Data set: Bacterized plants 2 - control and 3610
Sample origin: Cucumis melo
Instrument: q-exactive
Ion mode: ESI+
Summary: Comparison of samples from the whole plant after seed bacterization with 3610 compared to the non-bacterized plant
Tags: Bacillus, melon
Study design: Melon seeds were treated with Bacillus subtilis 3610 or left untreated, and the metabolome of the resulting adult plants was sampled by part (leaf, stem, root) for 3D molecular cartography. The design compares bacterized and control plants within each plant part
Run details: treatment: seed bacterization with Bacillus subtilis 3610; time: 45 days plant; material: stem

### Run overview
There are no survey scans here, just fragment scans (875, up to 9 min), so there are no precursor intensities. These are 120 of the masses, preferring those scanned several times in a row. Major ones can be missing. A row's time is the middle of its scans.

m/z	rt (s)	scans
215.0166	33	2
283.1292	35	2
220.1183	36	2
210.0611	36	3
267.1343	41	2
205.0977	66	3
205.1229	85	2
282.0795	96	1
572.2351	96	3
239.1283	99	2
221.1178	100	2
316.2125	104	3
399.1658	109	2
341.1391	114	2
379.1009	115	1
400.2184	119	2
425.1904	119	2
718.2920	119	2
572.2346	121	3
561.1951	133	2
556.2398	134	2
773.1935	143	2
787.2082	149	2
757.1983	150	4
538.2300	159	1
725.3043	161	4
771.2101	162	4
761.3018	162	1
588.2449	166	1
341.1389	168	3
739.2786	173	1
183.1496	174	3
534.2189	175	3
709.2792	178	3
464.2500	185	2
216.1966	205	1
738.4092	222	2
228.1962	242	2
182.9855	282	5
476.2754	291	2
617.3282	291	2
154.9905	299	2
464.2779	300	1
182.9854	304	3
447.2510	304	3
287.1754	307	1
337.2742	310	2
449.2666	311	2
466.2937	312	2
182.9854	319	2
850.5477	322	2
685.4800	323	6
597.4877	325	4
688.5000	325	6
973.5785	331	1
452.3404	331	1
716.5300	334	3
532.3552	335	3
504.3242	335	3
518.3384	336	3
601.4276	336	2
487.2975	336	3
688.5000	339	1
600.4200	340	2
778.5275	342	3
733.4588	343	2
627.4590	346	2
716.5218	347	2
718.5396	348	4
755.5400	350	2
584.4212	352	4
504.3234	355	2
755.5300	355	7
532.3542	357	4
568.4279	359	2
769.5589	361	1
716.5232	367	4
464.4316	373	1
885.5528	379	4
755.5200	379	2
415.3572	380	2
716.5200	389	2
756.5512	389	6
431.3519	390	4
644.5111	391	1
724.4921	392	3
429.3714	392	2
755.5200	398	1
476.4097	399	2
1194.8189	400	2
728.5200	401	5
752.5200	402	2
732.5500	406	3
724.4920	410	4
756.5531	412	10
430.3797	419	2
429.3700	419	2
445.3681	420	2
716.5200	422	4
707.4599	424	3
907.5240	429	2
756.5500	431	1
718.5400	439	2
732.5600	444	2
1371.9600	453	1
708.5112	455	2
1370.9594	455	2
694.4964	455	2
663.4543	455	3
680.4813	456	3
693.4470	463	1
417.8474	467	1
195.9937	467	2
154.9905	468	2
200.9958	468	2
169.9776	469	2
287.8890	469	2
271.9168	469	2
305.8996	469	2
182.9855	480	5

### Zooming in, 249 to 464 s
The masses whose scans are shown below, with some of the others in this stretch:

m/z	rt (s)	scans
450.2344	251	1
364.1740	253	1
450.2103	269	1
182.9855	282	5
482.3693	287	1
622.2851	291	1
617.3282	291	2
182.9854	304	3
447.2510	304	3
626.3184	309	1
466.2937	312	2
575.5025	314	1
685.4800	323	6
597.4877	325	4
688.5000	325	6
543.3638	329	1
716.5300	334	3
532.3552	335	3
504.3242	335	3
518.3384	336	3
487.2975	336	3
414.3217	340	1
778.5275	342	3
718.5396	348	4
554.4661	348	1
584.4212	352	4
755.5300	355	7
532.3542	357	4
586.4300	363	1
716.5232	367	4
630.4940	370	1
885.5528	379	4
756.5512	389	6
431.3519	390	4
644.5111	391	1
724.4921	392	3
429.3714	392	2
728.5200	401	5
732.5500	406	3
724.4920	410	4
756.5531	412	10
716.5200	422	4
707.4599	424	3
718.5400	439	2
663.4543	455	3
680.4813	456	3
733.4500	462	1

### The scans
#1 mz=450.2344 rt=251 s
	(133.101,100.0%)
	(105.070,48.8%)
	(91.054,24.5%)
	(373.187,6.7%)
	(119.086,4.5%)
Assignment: C20H36NO10+; most likely C20H32O10 as [M+NH4]+. No structure assigned. Confidence 0.82. Class: Carboxylic acids and derivatives. This scan alone may not settle the call.
Peak assignments: 91.054 C7H7+; 105.070 C8H9+; 119.086 C9H11+; 133.101 C10H13+; 373.187 C18H29O8+ (loss of C2H7NO2)
Ranked candidates for C20H32O10 [M+NH4]+: 0.07 5,6,7,8-tetraacetyloxydodecanoic acid, CCCCC(OC(C)=O)C(OC(C)=O)C(OC(C)=O)C(CCCC(=O)O)OC(C)=O; 0.04 CC(=O)OCCC(CC(CC(CC(C)OC(C)=O)OC(C)=O)OC(C)=O)OC(C)=O (in silico); 0.89 none of these

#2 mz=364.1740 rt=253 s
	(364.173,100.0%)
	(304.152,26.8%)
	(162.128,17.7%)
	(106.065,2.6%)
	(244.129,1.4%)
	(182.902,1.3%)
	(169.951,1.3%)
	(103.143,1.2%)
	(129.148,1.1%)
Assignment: Tentative composition C17H27NNaO6+. Confidence 0.71.
Peak assignments: 106.065 C7H8N+; 162.128 C11H16N+; 304.152 C15H23NNaO4+ (loss of C2H4O2); 364.173 C17H27NNaO6+ precursor

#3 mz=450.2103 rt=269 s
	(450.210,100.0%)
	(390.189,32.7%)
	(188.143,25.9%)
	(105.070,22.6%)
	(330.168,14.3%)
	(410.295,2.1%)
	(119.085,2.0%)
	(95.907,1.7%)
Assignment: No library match. Candidate ion formulas, none certain: C21H33NNaO8+, score 0.44. Mass differences fit C2H4O2 to 390.189. Small ions: 119.085 C9H11+, 105.070 C8H9+.

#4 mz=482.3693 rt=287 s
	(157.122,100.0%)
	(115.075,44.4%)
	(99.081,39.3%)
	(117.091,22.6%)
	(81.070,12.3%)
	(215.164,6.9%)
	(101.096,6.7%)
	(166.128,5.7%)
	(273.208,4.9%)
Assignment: C24H52NO8+; most likely C24H48O8 as [M+NH4]+. No structure assigned. Confidence 0.85. Class: Organooxygen compounds.
Peak assignments: 81.070 C6H9+; 99.081 C6H11O+; 101.096 C6H13O+; 115.075 C6H11O2+; 117.091 C6H13O2+; 157.122 C9H17O2+; 215.164 C12H23O3+
Ranked candidates for C24H48O8 [M+NH4]+: 0.18 C=CCOCC(C)OCC(C)OCC(C)OCC(C)OCC(C)OCC(C)OCC(C)O (in silico); 0.03 C=CCOC(C)COC(C)COC(C)COC(C)COC(C)COC(C)COC(C)CO (in silico); 0.79 none of these

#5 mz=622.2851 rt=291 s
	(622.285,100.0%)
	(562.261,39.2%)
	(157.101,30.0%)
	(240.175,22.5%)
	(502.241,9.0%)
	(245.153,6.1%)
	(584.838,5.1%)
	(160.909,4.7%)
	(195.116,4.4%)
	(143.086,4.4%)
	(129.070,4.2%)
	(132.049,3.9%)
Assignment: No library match. Formula: undetermined. Small ions: 157.101 C12H13+, 143.086 C11H11+, 129.070 C10H9+.

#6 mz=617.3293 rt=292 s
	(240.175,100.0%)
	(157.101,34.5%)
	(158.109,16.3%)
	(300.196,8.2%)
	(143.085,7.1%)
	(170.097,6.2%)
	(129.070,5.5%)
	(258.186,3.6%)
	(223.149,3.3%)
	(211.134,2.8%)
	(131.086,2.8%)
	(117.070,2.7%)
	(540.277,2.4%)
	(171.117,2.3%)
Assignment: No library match. Candidate ion formulas, none certain: C29H49N2O12+, score 0.29. Small ions: 170.097 C12H12N+, 157.101 C12H13+, 143.085 C11H11+, 129.070 C10H9+.

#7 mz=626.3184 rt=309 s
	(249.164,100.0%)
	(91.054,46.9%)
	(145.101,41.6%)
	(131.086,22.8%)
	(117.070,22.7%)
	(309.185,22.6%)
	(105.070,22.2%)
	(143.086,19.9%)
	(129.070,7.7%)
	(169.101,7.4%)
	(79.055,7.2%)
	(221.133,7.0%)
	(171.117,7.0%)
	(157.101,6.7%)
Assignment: Tentative composition C31H48NO12+. Confidence 0.78.
Peak assignments: 79.055 C6H7+; 91.054 C7H7+; 105.070 C8H9+; 117.070 C9H9+; 129.070 C10H9+; 131.086 C10H11+; 143.086 C11H11+; 145.101 C11H13+; 157.101 C12H13+; 169.101 C13H13+; 171.117 C13H15+; 221.133 C17H17+; 249.164 C19H21+; 309.185 C21H25O2+

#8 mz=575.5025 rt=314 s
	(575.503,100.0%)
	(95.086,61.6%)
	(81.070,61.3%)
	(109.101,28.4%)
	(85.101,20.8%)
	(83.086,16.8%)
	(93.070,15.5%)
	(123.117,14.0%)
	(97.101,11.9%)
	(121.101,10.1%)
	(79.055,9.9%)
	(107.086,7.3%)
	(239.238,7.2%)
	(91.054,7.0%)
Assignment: Tentative composition C37H67O4+. This spectrum alone may not be enough to confirm it. Confidence 0.69.
Peak assignments: 79.055 C6H7+; 81.070 C6H9+; 83.086 C6H11+; 85.101 C6H13+; 91.054 C7H7+; 93.070 C7H9+; 95.086 C7H11+; 97.101 C7H13+; 107.086 C8H11+; 109.101 C8H13+; 121.101 C9H13+; 123.117 C9H15+; 239.238 C16H31O+; 575.503 C37H67O4+ precursor

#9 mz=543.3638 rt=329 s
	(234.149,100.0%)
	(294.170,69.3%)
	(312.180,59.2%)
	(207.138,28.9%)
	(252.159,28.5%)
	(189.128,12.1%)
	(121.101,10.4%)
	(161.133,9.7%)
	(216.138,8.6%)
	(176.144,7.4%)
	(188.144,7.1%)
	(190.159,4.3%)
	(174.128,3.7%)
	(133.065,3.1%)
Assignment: Tentative composition C28H51N2O8+. Confidence 0.81.
Peak assignments: 121.101 C9H13+; 161.133 C12H17+; 176.144 C12H18N+; 188.144 C13H18N+; 189.128 C13H17O+; 190.159 C13H20N+; 207.138 C13H19O2+; 216.138 C14H18NO+; 234.149 C14H20NO2+; 252.159 C14H22NO3+; 294.170 C16H24NO4+; 312.180 C16H26NO5+

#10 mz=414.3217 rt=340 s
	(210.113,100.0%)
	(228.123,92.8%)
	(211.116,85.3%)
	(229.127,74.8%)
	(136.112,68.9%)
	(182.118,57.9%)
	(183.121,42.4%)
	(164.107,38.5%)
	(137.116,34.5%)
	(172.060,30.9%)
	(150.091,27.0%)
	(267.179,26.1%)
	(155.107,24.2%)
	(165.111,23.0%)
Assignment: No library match. Formula: undetermined. Small ions: 164.107 C10H14NO+, 155.107 C9H15O2+, 150.091 C9H12NO+, 136.112 C9H14N+.

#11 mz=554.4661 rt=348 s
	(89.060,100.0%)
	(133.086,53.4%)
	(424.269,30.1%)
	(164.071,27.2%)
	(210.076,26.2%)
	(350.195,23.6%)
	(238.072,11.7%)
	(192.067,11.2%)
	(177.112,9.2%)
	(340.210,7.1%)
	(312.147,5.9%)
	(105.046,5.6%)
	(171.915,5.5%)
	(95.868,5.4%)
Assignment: Tentative composition C29H64NO8+. This scan alone may not settle the call. Confidence 0.71.
Peak assignments: 164.071 C9H10NO2+

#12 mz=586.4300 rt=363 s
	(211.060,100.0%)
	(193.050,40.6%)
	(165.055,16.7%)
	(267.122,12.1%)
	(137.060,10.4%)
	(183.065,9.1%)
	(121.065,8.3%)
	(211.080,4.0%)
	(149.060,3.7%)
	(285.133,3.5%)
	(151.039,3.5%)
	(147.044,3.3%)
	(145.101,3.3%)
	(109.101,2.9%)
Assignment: Tentative composition C32H60NO8+. Confidence 0.62.
Peak assignments: 121.065 C8H9O+; 137.060 C8H9O2+; 165.055 C9H9O3+; 183.065 C9H11O4+; 193.050 C10H9O4+; 211.060 C10H11O5+; 267.122 C14H19O5+

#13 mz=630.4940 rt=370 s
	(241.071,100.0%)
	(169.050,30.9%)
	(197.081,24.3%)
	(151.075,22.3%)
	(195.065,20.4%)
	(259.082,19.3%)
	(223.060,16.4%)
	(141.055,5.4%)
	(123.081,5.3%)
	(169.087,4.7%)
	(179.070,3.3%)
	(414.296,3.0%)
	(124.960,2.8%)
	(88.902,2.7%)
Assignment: C35H68NO8+; most likely C35H64O8 as [M+NH4]+. No structure assigned. Confidence 0.80.
Peak assignments: 123.081 C8H11O+; 141.055 C7H9O3+; 151.075 C9H11O2+; 169.050 C8H9O4+; 169.087 C9H13O3+; 195.065 C10H11O4+; 197.081 C10H13O4+; 223.060 C11H11O5+; 241.071 C11H13O6+; 259.082 C11H15O7+

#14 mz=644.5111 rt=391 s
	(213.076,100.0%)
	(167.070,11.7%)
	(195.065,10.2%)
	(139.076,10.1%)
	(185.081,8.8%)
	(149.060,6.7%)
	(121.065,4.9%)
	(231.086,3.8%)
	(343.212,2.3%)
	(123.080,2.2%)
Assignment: C36H70NO8+; most likely C36H66O8 as [M+NH4]+. No structure assigned. Confidence 0.78.
Peak assignments: 121.065 C8H9O+; 139.076 C8H11O2+; 149.060 C9H9O2+; 167.070 C9H11O3+; 185.081 C9H13O4+; 195.065 C10H11O4+; 213.076 C10H13O5+

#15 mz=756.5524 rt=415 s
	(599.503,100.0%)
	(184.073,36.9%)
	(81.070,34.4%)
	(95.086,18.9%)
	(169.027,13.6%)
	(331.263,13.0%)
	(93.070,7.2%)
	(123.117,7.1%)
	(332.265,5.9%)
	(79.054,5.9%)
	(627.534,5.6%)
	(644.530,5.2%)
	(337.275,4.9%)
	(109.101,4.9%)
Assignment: Tentative composition C42H79NO8P+. This scan alone may not settle the call. Confidence 0.71.
Peak assignments: 79.054 C6H7+; 81.070 C6H9+; 93.070 C7H9+; 95.086 C7H11+; 109.101 C8H13+; 123.117 C9H15+; 169.027 C4H10O5P+; 184.073 C5H15NO4P+; 331.263 C22H35O2+; 337.275 C21H37O3+; 599.503 C39H67O4+; 627.534 C41H71O4+

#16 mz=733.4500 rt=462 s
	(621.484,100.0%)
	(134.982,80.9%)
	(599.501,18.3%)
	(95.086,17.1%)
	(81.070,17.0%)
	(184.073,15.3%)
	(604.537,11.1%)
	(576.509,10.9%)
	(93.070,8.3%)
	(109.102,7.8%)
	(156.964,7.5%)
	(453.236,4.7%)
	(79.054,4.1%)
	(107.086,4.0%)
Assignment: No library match. Formula: undetermined. Small ions: 109.102 C8H13+, 95.086 C7H11+, 93.070 C7H9+, 81.070 C6H9+.

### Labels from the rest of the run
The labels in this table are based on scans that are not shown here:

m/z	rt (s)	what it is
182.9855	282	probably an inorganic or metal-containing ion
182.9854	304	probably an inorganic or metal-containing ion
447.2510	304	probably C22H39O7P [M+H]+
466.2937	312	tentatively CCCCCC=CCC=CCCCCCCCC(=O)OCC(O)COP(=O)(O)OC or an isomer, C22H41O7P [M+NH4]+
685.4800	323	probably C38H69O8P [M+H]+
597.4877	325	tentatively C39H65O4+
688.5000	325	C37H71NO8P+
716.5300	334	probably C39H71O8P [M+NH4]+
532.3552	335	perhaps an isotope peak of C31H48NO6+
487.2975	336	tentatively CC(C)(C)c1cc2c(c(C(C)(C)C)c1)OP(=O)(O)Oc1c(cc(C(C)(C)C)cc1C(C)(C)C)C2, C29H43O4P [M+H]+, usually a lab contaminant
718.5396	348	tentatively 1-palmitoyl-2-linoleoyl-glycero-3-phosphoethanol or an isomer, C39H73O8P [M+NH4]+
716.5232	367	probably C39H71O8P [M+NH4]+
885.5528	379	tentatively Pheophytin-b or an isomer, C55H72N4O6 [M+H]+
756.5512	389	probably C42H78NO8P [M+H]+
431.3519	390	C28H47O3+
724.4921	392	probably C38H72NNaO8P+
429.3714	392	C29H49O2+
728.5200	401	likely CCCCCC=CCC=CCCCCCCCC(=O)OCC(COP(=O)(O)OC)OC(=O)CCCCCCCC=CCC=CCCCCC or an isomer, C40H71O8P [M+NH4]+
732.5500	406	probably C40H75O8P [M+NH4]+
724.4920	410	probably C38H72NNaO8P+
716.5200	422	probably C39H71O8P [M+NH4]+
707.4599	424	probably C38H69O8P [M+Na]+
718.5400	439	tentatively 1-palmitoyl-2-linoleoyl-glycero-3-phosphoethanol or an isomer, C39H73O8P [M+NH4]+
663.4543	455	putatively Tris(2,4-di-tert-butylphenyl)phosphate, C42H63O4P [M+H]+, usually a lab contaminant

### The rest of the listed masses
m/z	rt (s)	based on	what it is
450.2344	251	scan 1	probably C20H32O10 [M+NH4]+
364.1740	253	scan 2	tentatively C17H27NNaO6+
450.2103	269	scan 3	unknown
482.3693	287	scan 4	probably C24H48O8 [M+NH4]+
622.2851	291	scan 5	unknown
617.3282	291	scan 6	unknown
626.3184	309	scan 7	tentatively C31H48NO12+
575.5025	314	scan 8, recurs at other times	tentatively C37H67O4+ (perhaps background, or a peak's tail)
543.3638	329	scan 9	tentatively C28H51N2O8+
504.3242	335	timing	probably [M+NH4]+ of the molecule that gives 487.2975 (C29H43O4P), usually a lab contaminant
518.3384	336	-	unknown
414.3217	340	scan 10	unknown
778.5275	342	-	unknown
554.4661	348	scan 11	tentatively C29H64NO8+
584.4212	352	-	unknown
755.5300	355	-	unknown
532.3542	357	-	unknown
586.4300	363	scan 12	tentatively C32H60NO8+
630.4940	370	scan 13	probably C35H64O8 [M+NH4]+
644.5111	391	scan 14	probably C36H66O8 [M+NH4]+
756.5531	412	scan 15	tentatively C42H79NO8P+
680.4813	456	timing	probably [M+NH4]+ of the molecule that gives 663.4543 (putatively Tris(2,4-di-tert-butylphenyl)phosphate), usually a lab contaminant
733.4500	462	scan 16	unknown

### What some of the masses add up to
- At 336 s, 2 masses probably come from one molecule, tentatively CC(C)(C)c1cc2c(c(C(C)(C)C)c1)OP(=O)(O)Oc1c(cc(C(C)(C)C)cc1C(C)(C)C)C2 (C29H43O4P), usually a lab contaminant: 487.2975 [M+H]+ and 504.3242 [M+NH4]+.
- At 455 s, 2 masses probably come from one molecule, putatively Tris(2,4-di-tert-butylphenyl)phosphate (C42H63O4P), usually a lab contaminant: 663.4543 [M+H]+ and 680.4813 [M+NH4]+.